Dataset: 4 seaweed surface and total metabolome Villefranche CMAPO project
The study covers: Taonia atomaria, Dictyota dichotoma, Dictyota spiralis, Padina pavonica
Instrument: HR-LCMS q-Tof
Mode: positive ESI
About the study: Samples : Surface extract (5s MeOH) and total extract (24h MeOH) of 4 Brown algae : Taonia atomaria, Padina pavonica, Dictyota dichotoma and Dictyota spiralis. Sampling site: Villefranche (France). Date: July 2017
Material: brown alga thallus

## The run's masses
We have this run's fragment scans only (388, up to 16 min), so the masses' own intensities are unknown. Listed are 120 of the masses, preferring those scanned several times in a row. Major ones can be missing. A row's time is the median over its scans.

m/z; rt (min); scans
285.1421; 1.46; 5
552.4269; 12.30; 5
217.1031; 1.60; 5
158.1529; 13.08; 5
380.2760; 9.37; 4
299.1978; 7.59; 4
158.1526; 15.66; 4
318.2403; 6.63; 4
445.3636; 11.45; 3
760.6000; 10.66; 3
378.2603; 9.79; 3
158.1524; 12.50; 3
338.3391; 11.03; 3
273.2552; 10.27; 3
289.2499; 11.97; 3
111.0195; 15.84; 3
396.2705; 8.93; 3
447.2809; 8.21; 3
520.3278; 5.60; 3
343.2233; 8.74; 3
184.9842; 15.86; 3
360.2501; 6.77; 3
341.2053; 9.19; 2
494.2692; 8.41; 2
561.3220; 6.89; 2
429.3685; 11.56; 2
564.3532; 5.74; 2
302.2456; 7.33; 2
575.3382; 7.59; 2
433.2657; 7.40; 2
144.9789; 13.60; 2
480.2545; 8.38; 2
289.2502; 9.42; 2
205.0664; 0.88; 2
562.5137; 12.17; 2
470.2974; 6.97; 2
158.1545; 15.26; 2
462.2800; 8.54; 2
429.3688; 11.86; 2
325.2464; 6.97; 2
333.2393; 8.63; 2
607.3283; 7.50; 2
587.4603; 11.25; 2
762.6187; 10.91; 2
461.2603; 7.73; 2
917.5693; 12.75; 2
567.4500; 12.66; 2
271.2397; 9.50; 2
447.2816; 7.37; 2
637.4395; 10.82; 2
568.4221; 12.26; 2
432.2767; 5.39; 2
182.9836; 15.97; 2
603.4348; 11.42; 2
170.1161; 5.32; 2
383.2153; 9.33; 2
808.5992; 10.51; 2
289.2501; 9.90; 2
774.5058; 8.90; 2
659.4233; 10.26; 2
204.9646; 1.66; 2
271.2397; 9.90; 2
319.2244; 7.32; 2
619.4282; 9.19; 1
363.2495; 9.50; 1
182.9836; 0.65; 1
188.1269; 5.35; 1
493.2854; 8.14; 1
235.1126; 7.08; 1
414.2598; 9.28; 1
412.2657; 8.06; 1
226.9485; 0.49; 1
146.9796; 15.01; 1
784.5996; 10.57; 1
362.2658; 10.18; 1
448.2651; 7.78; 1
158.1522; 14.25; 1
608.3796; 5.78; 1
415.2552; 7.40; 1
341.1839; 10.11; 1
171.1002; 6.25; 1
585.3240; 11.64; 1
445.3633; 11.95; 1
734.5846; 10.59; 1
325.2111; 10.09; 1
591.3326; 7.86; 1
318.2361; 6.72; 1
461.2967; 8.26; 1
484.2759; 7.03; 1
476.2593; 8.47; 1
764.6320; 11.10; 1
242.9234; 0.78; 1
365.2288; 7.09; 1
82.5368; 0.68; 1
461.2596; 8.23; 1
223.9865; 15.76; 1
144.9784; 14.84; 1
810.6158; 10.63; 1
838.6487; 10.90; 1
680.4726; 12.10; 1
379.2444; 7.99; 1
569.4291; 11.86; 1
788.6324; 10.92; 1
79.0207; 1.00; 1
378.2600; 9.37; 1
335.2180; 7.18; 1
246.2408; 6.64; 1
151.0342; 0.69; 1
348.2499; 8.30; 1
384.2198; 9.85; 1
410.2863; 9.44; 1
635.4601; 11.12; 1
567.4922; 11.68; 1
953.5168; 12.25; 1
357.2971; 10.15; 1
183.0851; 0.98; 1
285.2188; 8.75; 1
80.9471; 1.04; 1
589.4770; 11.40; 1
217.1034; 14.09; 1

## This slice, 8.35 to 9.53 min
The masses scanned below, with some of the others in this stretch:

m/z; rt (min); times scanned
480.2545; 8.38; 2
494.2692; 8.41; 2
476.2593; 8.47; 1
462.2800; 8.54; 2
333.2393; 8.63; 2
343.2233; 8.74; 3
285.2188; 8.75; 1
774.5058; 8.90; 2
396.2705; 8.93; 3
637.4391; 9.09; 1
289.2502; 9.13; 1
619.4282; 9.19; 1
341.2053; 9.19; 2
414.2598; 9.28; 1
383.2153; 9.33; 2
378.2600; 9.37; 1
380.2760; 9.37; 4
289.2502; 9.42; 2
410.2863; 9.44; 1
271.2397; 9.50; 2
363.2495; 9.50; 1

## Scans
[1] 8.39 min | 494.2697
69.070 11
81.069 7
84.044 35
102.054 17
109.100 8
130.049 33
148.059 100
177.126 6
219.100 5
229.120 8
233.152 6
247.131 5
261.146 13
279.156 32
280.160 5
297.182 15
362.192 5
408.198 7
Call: Tentative composition C26H40NO8+.
Annotated peaks: 69.070 C5H9+; 81.069 C6H9+; 84.044 C4H6NO+; 102.054 C4H8NO2+; 109.100 C8H13+; 130.049 C5H8NO3+; 148.059 C5H10NO4+; 177.126 C12H17O+; 219.100 C13H15O3+; 229.120 C15H17O2+; 233.152 C15H21O2+; 247.131 C15H19O3+; 261.146 C16H21O3+; 279.156 C16H23O4+; 297.182 C20H25O2+ loss of C6H15NO6; 362.192 C20H28NO5+ loss of C6H12O3; 408.198 C21H30NO7+ loss of C5H10O

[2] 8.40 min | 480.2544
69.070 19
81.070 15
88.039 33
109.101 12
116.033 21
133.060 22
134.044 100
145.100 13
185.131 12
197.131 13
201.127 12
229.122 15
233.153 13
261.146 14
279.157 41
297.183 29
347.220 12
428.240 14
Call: Tentative composition C25H38NO8+.
Annotated peaks: 69.070 C5H9+; 81.070 C6H9+; 88.039 C3H6NO2+; 109.101 C8H13+; 116.033 C4H6NO3+; 134.044 C4H8NO4+; 185.131 C14H17+; 197.131 C15H17+; 201.127 C14H17O+; 229.122 C15H17O2+; 233.153 C15H21O2+; 261.146 C16H21O3+; 279.157 C16H23O4+; 297.183 C20H25O2+ loss of C5H13NO6; 347.220 C21H31O4+ loss of C4H7NO4

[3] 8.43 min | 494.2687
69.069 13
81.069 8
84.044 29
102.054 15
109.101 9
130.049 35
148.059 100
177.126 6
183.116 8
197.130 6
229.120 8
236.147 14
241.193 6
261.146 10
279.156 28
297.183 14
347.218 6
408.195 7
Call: Tentative composition C26H40NO8+.
Annotated peaks: 69.069 C5H9+; 81.069 C6H9+; 84.044 C4H6NO+; 102.054 C4H8NO2+; 109.101 C8H13+; 130.049 C5H8NO3+; 148.059 C5H10NO4+; 177.126 C12H17O+; 183.116 C14H15+; 197.130 C15H17+; 229.120 C15H17O2+; 236.147 C10H22NO5+; 241.193 C18H25+; 261.146 C16H21O3+; 279.156 C16H23O4+; 297.183 C20H25O2+ loss of C6H15NO6; 347.218 C21H31O4+ loss of C5H9NO4

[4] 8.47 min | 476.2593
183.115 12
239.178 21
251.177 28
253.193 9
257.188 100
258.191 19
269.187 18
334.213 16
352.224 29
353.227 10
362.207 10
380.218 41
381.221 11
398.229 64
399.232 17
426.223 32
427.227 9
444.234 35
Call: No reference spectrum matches. No confident formula. Losses from the precursor: CH4O to 444.234.

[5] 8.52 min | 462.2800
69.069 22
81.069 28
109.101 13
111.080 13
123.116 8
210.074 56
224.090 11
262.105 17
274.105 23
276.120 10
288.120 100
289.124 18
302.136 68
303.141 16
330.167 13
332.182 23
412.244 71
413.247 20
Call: Ion C26H40NO6+, likely [M+H]+ of C26H39NO6; structure open.
Annotated peaks: 69.069 C5H9+; 81.069 C6H9+; 109.101 C8H13+; 111.080 C7H11O+; 123.116 C9H15+; 210.074 C10H12NO4+; 224.090 C11H14NO4+; 262.105 C14H16NO4+; 274.105 C15H16NO4+ loss of C11H24O2; 276.120 C15H18NO4+ loss of C11H22O2; 288.120 C16H18NO4+ loss of C10H22O2; 302.136 C17H20NO4+ loss of C9H20O2; 330.167 C19H24NO4+ loss of C7H16O2; 332.182 C19H26NO4+ loss of C7H14O2; 412.244 C25H34NO4+

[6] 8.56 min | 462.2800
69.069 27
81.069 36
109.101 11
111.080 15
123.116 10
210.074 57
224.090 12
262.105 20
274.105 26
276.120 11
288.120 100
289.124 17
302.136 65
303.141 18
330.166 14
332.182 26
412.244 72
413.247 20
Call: Ion C26H40NO6+, likely [M+H]+ of C26H39NO6; structure open.
Annotated peaks: 69.069 C5H9+; 81.069 C6H9+; 109.101 C8H13+; 111.080 C7H11O+; 123.116 C9H15+; 210.074 C10H12NO4+; 224.090 C11H14NO4+; 262.105 C14H16NO4+; 274.105 C15H16NO4+ loss of C11H24O2; 288.120 C16H18NO4+ loss of C10H22O2; 302.136 C17H20NO4+ loss of C9H20O2; 332.182 C19H26NO4+ loss of C7H14O2

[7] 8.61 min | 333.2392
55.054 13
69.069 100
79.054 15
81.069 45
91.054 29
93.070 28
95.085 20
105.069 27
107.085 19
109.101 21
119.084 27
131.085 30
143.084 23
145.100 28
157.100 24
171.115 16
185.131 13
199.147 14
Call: The ion is C21H33O3+.
Annotated peaks: 55.054 C4H7+; 69.069 C5H9+; 79.054 C6H7+; 81.069 C6H9+; 91.054 C7H7+; 93.070 C7H9+; 95.085 C7H11+; 105.069 C8H9+; 107.085 C8H11+; 109.101 C8H13+; 119.084 C9H11+; 131.085 C10H11+; 143.084 C11H11+ loss of C10H22O3; 157.100 C12H13+ loss of C9H20O3; 171.115 C13H15+ loss of C8H18O3; 185.131 C14H17+ loss of C7H16O3; 199.147 C15H19+ loss of C6H14O3

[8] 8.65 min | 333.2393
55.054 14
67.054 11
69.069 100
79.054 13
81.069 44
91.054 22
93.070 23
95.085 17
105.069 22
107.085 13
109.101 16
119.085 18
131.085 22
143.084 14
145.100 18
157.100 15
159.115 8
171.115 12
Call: The ion is C21H33O3+.
Annotated peaks: 55.054 C4H7+; 67.054 C5H7+; 69.069 C5H9+; 79.054 C6H7+; 81.069 C6H9+; 91.054 C7H7+; 93.070 C7H9+; 95.085 C7H11+; 105.069 C8H9+; 107.085 C8H11+; 109.101 C8H13+; 119.085 C9H11+; 131.085 C10H11+; 143.084 C11H11+ loss of C10H22O3; 157.100 C12H13+ loss of C9H20O3; 159.115 C12H15+ loss of C9H18O3; 171.115 C13H15+ loss of C8H18O3

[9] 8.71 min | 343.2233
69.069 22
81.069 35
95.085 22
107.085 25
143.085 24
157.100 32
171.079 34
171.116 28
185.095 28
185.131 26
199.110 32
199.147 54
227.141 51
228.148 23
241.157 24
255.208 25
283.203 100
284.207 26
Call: The ion is C22H31O3+.
Annotated peaks: 69.069 C5H9+; 81.069 C6H9+; 95.085 C7H11+; 107.085 C8H11+; 143.085 C11H11+; 157.100 C12H13+ loss of C10H18O3; 171.079 C12H11O+ loss of C10H20O2; 171.116 C13H15+ loss of C9H16O3; 185.095 C13H13O+ loss of C9H18O2; 185.131 C14H17+ loss of C8H14O3; 199.110 C14H15O+ loss of C8H16O2; 199.147 C15H19+ loss of C7H12O3; 227.141 C16H19O+ loss of C6H12O2; 241.157 C17H21O+ loss of C5H10O2; 255.208 C19H27+ loss of C3H4O3; 283.203 C20H27O+ loss of C2H4O2

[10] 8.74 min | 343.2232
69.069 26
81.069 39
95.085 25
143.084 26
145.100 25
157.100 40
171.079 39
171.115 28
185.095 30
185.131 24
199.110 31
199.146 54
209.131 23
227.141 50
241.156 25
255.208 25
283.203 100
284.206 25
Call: The ion is C22H31O3+.
Annotated peaks: 69.069 C5H9+; 81.069 C6H9+; 95.085 C7H11+; 143.084 C11H11+; 157.100 C12H13+ loss of C10H18O3; 171.079 C12H11O+ loss of C10H20O2; 171.115 C13H15+ loss of C9H16O3; 185.095 C13H13O+ loss of C9H18O2; 185.131 C14H17+ loss of C8H14O3; 199.110 C14H15O+ loss of C8H16O2; 199.146 C15H19+ loss of C7H12O3; 209.131 C16H17+ loss of C6H14O3; 227.141 C16H19O+ loss of C6H12O2; 241.156 C17H21O+ loss of C5H10O2; 255.208 C19H27+ loss of C3H4O3; 283.203 C20H27O+ loss of C2H4O2

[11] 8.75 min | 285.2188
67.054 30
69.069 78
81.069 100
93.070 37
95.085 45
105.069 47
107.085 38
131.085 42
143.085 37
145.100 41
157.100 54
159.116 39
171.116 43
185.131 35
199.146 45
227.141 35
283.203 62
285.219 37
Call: The ion is C20H29O+.
Annotated peaks: 67.054 C5H7+; 69.069 C5H9+; 81.069 C6H9+; 93.070 C7H9+ loss of C13H20O; 95.085 C7H11+ loss of C13H18O; 105.069 C8H9+ loss of C12H20O; 107.085 C8H11+ loss of C12H18O; 131.085 C10H11+ loss of C10H18O; 143.085 C11H11+ loss of C9H18O; 157.100 C12H13+ loss of C8H16O; 159.116 C12H15+ loss of C8H14O; 171.116 C13H15+ loss of C7H14O; 185.131 C14H17+ loss of C6H12O; 199.146 C15H19+ loss of C5H10O; 227.141 C16H19O+ loss of C4H10; 285.219 C20H29O+ precursor

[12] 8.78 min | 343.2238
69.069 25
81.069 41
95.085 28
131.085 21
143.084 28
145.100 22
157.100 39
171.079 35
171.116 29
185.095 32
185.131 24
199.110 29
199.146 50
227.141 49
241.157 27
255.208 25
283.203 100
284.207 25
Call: The ion is C22H31O3+.
Annotated peaks: 69.069 C5H9+; 81.069 C6H9+; 95.085 C7H11+; 131.085 C10H11+; 143.084 C11H11+; 157.100 C12H13+ loss of C10H18O3; 171.079 C12H11O+ loss of C10H20O2; 171.116 C13H15+ loss of C9H16O3; 185.095 C13H13O+ loss of C9H18O2; 185.131 C14H17+ loss of C8H14O3; 199.110 C14H15O+ loss of C8H16O2; 199.146 C15H19+ loss of C7H12O3; 227.141 C16H19O+ loss of C6H12O2; 241.157 C17H21O+ loss of C5H10O2; 255.208 C19H27+ loss of C3H4O3; 283.203 C20H27O+ loss of C2H4O2

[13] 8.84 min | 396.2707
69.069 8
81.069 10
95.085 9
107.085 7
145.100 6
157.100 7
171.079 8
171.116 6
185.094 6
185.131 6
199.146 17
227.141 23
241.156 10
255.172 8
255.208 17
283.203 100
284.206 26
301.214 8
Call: Ion C22H38NO5+, likely [M+NH4]+ of C22H34O5; structure open.
Annotated peaks: 69.069 C5H9+; 81.069 C6H9+; 95.085 C7H11+; 107.085 C8H11+; 157.100 C12H13+; 171.079 C12H11O+; 171.116 C13H15+; 185.094 C13H13O+; 185.131 C14H17+; 199.146 C15H19+; 255.208 C19H27+; 283.203 C20H27O+; 301.214 C20H29O2+
Chance of each structure for C22H34O5 [M+NH4]+: 0.10 CC(=O)OC1CC(C)C2CC2C2=C(C(O)OC2O)C1C(C)CCC=C(C)C; 0.04 CC(=O)OC1CC(C(C)C)C2CC(O)C(C)C3(O)CC(=O)C(C)=C3CC12C; 0.86 not listed

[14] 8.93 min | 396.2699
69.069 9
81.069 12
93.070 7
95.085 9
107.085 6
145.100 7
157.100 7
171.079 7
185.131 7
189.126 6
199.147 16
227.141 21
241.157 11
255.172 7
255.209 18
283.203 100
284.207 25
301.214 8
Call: Ion C22H38NO5+, likely [M+NH4]+ of C22H34O5; structure open.
Annotated peaks: 69.069 C5H9+; 81.069 C6H9+; 93.070 C7H9+; 95.085 C7H11+; 107.085 C8H11+; 157.100 C12H13+; 171.079 C12H11O+; 185.131 C14H17+; 189.126 C13H17O+; 199.147 C15H19+; 255.209 C19H27+; 283.203 C20H27O+; 301.214 C20H29O2+
Chance of each structure for C22H34O5 [M+NH4]+: 0.10 CC(=O)OC1CC(C)C2CC2C2=C(C(O)OC2O)C1C(C)CCC=C(C)C; 0.04 CC(=O)OC1CC(C(C)C)C2CC(O)C(C)C3(O)CC(=O)C(C)=C3CC12C; 0.86 not listed

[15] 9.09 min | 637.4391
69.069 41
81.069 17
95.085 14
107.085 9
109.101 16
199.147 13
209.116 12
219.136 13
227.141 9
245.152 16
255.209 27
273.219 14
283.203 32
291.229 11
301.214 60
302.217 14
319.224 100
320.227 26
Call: Tentative composition C40H61O6+.
Annotated peaks: 69.069 C5H9+; 81.069 C6H9+; 95.085 C7H11+; 107.085 C8H11+; 109.101 C8H13+; 199.147 C15H19+; 209.116 C12H17O3+; 219.136 C14H19O2+; 227.141 C16H19O+; 245.152 C16H21O2+; 255.209 C19H27+; 273.219 C19H29O+; 283.203 C20H27O+; 291.229 C19H31O2+; 301.214 C20H29O2+; 319.224 C20H31O3+

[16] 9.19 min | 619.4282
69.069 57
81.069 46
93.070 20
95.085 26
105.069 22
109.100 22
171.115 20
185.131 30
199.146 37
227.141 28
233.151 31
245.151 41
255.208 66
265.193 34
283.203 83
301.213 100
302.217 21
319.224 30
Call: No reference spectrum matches. Formula candidates: C40H59O5+ 0.14. Low-mass fragments fit 171.115 C13H15+, 109.100 C8H13+, 105.069 C8H9+, 95.085 C7H11+, 93.070 C7H9+, 81.069 C6H9+, 69.069 C5H9+.

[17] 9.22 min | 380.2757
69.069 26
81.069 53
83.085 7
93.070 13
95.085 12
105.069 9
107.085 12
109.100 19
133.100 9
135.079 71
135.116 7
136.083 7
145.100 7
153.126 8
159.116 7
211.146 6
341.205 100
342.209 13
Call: Ion C22H38NO4+, likely [M+NH4]+ of C22H34O4; structure open.
Annotated peaks: 69.069 C5H9+; 81.069 C6H9+; 83.085 C6H11+; 93.070 C7H9+; 95.085 C7H11+; 105.069 C8H9+; 107.085 C8H11+; 109.100 C8H13+; 135.079 C9H11O+; 135.116 C10H15+; 153.126 C10H17O+; 159.116 C12H15+

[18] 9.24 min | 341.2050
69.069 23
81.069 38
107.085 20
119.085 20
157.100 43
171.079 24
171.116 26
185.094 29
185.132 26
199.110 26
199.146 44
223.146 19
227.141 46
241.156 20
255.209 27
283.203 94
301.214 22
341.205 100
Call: Ion C20H30NaO3+, likely [M+Na]+ of C20H30O3; structure open.
Annotated peaks: 69.069 C5H9+; 81.069 C6H9+; 107.085 C8H11+; 119.085 C9H11+; 157.100 C12H13+ loss of C8H17NaO3; 171.079 C12H11O+; 171.116 C13H15+ loss of C7H15NaO3; 185.094 C13H13O+; 185.132 C14H17+ loss of C6H13NaO3; 199.110 C14H15O+; 199.146 C15H19+ loss of C5H11NaO3; 223.146 C17H19+; 227.141 C16H19O+; 241.156 C17H21O+; 255.209 C19H27+ loss of CH3NaO3; 283.203 C20H27O+; 301.214 C20H29O2+ loss of HNaO; 341.205 C20H30NaO3+ precursor

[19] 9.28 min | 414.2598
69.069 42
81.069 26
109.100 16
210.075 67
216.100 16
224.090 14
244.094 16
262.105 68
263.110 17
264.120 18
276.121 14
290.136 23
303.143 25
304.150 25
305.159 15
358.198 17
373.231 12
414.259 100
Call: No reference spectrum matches. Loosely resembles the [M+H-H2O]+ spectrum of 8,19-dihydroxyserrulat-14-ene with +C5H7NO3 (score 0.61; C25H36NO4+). Formula candidates: C25H36NO4+ 0.69. Top candidate: [M+H]+ of C25H35NO4. If C25H36NO4+: assigned product ions: 358.198 C21H28NO4+, 290.136 C16H20NO4+, 276.121 C15H18NO4+, 262.105 C14H16NO4+, 224.090 C11H14NO4+, 216.100 C13H14NO2+, 210.075 C10H12NO4+, 109.100 C8H13+, 81.069 C6H9+, 69.069 C5H9+. Losses from the precursor: C4H8 to 358.198.

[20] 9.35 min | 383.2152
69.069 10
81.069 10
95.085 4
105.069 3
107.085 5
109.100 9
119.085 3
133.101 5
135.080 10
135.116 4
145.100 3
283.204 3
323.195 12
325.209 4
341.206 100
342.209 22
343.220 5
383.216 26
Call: Ion C22H32NaO4+, likely [M+Na]+ of C22H32O4; structure open.
Annotated peaks: 69.069 C5H9+; 81.069 C6H9+; 95.085 C7H11+; 107.085 C8H11+; 109.100 C8H13+; 135.080 C9H11O+; 323.195 C20H28NaO2+ loss of C2H4O2; 341.206 C20H30NaO3+ loss of C2H2O; 383.216 C22H32NaO4+ precursor

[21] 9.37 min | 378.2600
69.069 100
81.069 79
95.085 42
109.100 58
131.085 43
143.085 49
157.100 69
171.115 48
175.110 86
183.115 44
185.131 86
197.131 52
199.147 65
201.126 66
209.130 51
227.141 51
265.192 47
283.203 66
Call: Appears at about the same time as scan 20, and together they fit one molecule, C22H32O4, as [M+Na]+ there and [M+NH4]+ here. That would make the ion C22H36NO4+.
Annotated peaks: 69.069 C5H9+; 81.069 C6H9+; 95.085 C7H11+; 109.100 C8H13+; 131.085 C10H11+; 143.085 C11H11+; 157.100 C12H13+; 171.115 C13H15+; 175.110 C12H15O+; 183.115 C14H15+; 185.131 C14H17+ loss of C8H19NO4; 197.131 C15H17+; 199.147 C15H19+ loss of C7H17NO4; 201.126 C14H17O+ loss of C8H19NO3; 265.192 C20H25+; 283.203 C20H27O+

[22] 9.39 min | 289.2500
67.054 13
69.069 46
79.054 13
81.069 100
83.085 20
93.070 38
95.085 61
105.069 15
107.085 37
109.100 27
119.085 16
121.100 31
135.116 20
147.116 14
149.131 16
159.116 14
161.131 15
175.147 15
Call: The ion is C20H33O+.
Annotated peaks: 67.054 C5H7+; 69.069 C5H9+; 79.054 C6H7+; 81.069 C6H9+; 83.085 C6H11+; 93.070 C7H9+ loss of C13H24O; 95.085 C7H11+ loss of C13H22O; 105.069 C8H9+ loss of C12H24O; 107.085 C8H11+ loss of C12H22O; 109.100 C8H13+ loss of C12H20O; 119.085 C9H11+ loss of C11H22O; 135.116 C10H15+ loss of C10H18O; 147.116 C11H15+ loss of C9H18O; 149.131 C11H17+ loss of C9H16O; 159.116 C12H15+ loss of C8H18O; 161.131 C12H17+ loss of C8H16O; 175.147 C13H19+ loss of C7H14O

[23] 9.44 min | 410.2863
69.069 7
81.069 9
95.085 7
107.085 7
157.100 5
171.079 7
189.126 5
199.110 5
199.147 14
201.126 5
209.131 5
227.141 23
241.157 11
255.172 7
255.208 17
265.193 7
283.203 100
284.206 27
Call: Ion C23H40NO5+, likely [M+NH4]+ of C23H36O5; structure open.
Annotated peaks: 69.069 C5H9+; 81.069 C6H9+; 95.085 C7H11+; 107.085 C8H11+; 157.100 C12H13+; 171.079 C12H11O+; 189.126 C13H17O+; 199.110 C14H15O+; 199.147 C15H19+; 201.126 C14H17O+; 209.131 C16H17+; 265.193 C20H25+; 283.203 C20H27O+

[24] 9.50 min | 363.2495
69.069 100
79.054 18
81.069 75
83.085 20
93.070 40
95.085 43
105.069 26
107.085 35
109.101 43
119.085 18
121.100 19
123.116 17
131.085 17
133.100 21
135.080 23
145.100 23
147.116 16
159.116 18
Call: Tentative composition C20H36NaO4+.
Annotated peaks: 69.069 C5H9+; 79.054 C6H7+; 81.069 C6H9+; 83.085 C6H11+; 93.070 C7H9+; 95.085 C7H11+; 105.069 C8H9+; 107.085 C8H11+; 109.101 C8H13+; 119.085 C9H11+; 123.116 C9H15+; 131.085 C10H11+; 135.080 C9H11O+; 147.116 C11H15+; 159.116 C12H15+

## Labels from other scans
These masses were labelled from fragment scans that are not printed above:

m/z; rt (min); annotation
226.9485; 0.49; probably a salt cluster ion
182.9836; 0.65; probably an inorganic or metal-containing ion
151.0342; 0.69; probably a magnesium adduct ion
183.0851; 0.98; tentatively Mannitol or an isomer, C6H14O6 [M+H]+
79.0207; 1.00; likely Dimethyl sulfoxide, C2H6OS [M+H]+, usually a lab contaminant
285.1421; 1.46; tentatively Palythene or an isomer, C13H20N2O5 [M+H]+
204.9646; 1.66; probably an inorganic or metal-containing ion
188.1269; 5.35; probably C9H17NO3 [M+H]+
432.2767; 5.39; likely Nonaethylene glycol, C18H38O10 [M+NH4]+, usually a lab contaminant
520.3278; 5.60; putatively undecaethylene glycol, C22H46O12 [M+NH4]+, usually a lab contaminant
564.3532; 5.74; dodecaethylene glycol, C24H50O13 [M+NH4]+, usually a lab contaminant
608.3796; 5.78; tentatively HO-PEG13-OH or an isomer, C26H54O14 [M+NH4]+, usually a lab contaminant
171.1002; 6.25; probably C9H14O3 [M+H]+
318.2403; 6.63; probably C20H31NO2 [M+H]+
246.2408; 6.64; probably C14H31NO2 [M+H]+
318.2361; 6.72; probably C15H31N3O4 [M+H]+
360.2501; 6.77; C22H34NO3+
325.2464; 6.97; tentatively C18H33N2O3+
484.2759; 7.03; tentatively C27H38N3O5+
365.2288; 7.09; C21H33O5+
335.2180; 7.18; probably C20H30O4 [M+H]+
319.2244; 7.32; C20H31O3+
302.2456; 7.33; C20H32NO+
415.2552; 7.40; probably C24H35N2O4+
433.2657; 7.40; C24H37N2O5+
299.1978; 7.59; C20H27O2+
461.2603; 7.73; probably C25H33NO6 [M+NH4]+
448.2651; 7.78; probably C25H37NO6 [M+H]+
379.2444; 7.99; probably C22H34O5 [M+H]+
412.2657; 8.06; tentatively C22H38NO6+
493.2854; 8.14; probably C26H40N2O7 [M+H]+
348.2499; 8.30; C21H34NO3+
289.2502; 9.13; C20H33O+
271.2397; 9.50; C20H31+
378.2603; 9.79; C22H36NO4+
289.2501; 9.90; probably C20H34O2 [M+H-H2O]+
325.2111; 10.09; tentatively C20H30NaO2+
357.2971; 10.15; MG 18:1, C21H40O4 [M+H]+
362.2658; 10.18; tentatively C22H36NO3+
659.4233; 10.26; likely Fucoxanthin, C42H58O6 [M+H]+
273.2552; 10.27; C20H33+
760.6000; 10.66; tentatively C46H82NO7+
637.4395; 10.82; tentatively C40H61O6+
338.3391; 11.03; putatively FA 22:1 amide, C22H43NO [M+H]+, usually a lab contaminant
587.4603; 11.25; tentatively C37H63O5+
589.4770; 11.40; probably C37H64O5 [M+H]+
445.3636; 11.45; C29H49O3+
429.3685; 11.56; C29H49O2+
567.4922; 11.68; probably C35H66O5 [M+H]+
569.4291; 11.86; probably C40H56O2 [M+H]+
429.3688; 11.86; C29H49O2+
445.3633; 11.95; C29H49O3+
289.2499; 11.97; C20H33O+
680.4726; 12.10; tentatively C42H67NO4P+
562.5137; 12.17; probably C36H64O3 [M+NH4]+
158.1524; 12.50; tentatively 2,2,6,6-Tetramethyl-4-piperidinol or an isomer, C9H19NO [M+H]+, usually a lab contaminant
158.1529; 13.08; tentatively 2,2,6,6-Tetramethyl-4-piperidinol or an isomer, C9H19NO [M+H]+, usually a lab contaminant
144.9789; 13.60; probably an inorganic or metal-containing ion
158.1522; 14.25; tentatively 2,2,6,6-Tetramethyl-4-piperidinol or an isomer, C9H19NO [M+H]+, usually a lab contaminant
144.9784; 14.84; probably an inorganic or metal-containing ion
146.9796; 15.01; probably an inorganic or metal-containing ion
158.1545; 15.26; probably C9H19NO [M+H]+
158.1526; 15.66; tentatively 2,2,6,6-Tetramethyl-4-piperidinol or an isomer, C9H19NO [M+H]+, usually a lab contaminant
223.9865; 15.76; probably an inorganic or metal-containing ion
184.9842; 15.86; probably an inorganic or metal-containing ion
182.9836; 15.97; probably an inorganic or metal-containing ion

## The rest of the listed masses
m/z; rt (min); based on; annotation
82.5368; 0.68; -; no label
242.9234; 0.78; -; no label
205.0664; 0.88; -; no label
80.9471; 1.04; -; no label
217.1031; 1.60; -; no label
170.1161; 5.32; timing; probably [M+H-H2O]+ of the molecule that gives 188.1269 (C9H17NO3)
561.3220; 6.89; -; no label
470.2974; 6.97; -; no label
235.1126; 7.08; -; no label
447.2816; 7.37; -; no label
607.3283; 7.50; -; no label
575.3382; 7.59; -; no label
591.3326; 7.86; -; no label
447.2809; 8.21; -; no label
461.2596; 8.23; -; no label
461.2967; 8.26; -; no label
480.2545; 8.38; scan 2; tentatively C25H38NO8+
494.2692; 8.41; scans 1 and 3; tentatively C26H40NO8+
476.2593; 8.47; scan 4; no label
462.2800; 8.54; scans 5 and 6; probably C26H39NO6 [M+H]+
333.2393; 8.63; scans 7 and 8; C21H33O3+
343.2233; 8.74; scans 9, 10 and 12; C22H31O3+
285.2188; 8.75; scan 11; C20H29O+
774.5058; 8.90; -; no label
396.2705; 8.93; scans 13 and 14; probably C22H34O5 [M+NH4]+
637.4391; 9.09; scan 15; tentatively C40H61O6+
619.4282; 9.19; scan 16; no label
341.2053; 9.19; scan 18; probably C20H30O3 [M+Na]+
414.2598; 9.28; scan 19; no label
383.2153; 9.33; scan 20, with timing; probably [M+Na]+ of the molecule that gives 378.2600 (C22H32O4)
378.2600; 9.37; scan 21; probably C22H32O4 [M+NH4]+
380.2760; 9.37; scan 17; probably C22H34O4 [M+NH4]+
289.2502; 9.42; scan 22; C20H33O+
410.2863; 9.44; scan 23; probably C23H36O5 [M+NH4]+
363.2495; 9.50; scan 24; tentatively C20H36NaO4+
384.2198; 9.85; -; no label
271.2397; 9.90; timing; probably [M+H-2H2O]+ of the molecule that gives 289.2501 (C20H34O2)
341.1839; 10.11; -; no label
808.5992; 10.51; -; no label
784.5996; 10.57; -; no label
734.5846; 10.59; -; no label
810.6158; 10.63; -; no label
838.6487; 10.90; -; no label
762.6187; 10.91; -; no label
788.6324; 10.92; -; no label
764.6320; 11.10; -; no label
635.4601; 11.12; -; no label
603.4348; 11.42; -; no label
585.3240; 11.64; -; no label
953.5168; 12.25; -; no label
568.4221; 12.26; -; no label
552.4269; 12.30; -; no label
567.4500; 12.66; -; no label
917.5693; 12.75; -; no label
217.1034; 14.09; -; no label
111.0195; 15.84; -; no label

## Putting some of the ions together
- At 5.35 min, 2 masses probably come from one molecule, C9H17NO3: 188.1269 [M+H]+ and 170.1161 [M+H-H2O]+.
- At 9.37 min, 2 masses probably come from one molecule, C22H32O4: 378.2600 [M+NH4]+ and 383.2153 [M+Na]+.
- At 9.90 min, 2 masses probably come from one molecule, C20H34O2: 289.2501 [M+H-H2O]+ and 271.2397 [M+H-2H2O]+.